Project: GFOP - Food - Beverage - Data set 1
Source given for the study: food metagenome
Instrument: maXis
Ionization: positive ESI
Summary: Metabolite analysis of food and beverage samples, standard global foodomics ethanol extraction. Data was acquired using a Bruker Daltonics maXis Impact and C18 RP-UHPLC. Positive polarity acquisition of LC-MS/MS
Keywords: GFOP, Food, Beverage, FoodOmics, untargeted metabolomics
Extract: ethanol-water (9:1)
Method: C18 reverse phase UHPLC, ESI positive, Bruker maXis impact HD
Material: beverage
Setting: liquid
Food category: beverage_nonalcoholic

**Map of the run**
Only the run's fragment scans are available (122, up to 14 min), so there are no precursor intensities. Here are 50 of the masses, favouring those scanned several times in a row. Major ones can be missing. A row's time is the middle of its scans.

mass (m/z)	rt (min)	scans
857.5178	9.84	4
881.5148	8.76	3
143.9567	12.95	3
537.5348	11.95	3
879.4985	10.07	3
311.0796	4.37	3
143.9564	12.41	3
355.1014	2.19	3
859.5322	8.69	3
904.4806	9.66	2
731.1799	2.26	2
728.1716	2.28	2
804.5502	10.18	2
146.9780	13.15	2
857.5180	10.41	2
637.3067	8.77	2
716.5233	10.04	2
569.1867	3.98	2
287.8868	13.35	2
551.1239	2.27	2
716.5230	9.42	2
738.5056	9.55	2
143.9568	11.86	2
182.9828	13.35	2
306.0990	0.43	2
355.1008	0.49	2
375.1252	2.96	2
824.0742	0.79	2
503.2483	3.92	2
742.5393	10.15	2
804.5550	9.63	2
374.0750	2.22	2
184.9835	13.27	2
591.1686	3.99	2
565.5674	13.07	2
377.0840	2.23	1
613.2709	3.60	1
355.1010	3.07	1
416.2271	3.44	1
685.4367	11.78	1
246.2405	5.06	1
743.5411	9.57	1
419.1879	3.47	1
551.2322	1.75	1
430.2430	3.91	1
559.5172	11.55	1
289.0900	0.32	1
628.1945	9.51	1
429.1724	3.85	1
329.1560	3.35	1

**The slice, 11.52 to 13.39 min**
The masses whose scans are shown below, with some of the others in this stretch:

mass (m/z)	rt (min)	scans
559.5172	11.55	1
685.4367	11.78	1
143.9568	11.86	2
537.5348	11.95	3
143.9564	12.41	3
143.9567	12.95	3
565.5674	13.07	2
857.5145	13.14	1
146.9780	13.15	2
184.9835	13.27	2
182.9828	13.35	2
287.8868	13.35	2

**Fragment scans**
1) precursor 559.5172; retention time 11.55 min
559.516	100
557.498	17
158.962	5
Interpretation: Ion formula probably C34H68N2NaO2+. This ion alone may not settle the call.

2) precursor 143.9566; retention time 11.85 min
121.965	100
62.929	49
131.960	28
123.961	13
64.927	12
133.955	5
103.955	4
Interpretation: Likely inorganic or metal-containing ion.

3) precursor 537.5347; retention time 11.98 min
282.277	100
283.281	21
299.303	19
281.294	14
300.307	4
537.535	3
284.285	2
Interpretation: [M+H]+ of C34H68N2O2; a weak lead is N-[2-(hexadecanoylamino)ethyl]hexadecanamide, CCCCCCCCCCCCCCCC(=O)NCCNC(=O)CCCCCCCCCCCCCCC or something close to it. Likely class: Fatty Acyls.
Assigned peaks: m/z 281.294 C18H37N2+ | m/z 282.277 C18H36NO+ | m/z 537.535 C34H69N2O2+ precursor

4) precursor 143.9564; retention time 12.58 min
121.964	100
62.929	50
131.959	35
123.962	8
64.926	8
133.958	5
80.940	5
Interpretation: Likely inorganic or metal-containing ion.

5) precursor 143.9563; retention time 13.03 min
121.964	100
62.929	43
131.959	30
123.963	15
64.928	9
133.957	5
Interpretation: Likely inorganic or metal-containing ion.

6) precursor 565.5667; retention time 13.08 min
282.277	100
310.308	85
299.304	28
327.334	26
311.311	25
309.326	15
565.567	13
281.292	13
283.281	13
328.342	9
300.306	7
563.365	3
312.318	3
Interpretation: [M+H]+ of C36H72N2O2; a weak lead is N-[2-(hexadecanoylamino)ethyl]octadecanamide, CCCCCCCCCCCCCCCCCC(=O)NCCNC(=O)CCCCCCCCCCCCCCC or something close to it. Likely class: Fatty Acyls.
Assigned peaks: m/z 282.277 C18H36NO+ | m/z 299.304 C18H39N2O+ | m/z 309.326 C20H41N2+ | m/z 310.308 C20H40NO+ | m/z 565.567 C36H73N2O2+ precursor

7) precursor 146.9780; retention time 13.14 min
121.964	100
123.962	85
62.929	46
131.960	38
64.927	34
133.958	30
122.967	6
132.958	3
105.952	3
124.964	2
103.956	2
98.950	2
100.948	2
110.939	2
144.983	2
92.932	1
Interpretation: Likely inorganic or metal-containing ion.

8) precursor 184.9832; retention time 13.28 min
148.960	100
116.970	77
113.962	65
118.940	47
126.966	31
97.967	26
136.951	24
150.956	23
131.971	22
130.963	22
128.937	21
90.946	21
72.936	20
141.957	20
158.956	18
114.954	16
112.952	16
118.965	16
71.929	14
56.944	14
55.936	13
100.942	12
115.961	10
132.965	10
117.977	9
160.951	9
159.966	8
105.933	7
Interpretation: Likely inorganic or metal-containing ion.

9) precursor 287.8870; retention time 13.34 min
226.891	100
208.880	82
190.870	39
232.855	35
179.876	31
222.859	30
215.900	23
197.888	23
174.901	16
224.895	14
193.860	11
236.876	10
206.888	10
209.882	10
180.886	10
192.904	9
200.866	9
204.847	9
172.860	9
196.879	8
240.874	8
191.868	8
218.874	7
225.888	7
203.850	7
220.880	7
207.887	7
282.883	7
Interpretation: Likely inorganic or metal-containing ion.

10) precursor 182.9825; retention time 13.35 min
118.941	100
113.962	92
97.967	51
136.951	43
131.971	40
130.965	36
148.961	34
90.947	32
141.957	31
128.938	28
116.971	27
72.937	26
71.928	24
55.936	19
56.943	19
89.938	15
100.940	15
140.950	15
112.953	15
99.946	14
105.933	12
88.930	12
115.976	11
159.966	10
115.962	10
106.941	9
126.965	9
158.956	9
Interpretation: Likely inorganic or metal-containing ion.

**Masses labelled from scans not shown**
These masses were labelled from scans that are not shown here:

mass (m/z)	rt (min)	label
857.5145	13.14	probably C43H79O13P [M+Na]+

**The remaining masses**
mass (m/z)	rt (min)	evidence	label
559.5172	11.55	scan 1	tentatively C34H68N2NaO2+
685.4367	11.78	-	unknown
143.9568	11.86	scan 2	probably an inorganic or metal-containing ion
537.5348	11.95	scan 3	tentatively N-[2-(hexadecanoylamino)ethyl]hexadecanamide or an isomer, C34H68N2O2 [M+H]+, usually a lab contaminant
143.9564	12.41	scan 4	probably an inorganic or metal-containing ion
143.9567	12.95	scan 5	probably an inorganic or metal-containing ion
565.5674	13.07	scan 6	tentatively N-[2-(hexadecanoylamino)ethyl]octadecanamide or an isomer, C36H72N2O2 [M+H]+, usually a lab contaminant
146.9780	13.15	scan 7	probably an inorganic or metal-containing ion
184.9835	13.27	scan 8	probably an inorganic or metal-containing ion
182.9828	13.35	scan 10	probably an inorganic or metal-containing ion
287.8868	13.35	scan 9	probably an inorganic or metal-containing ion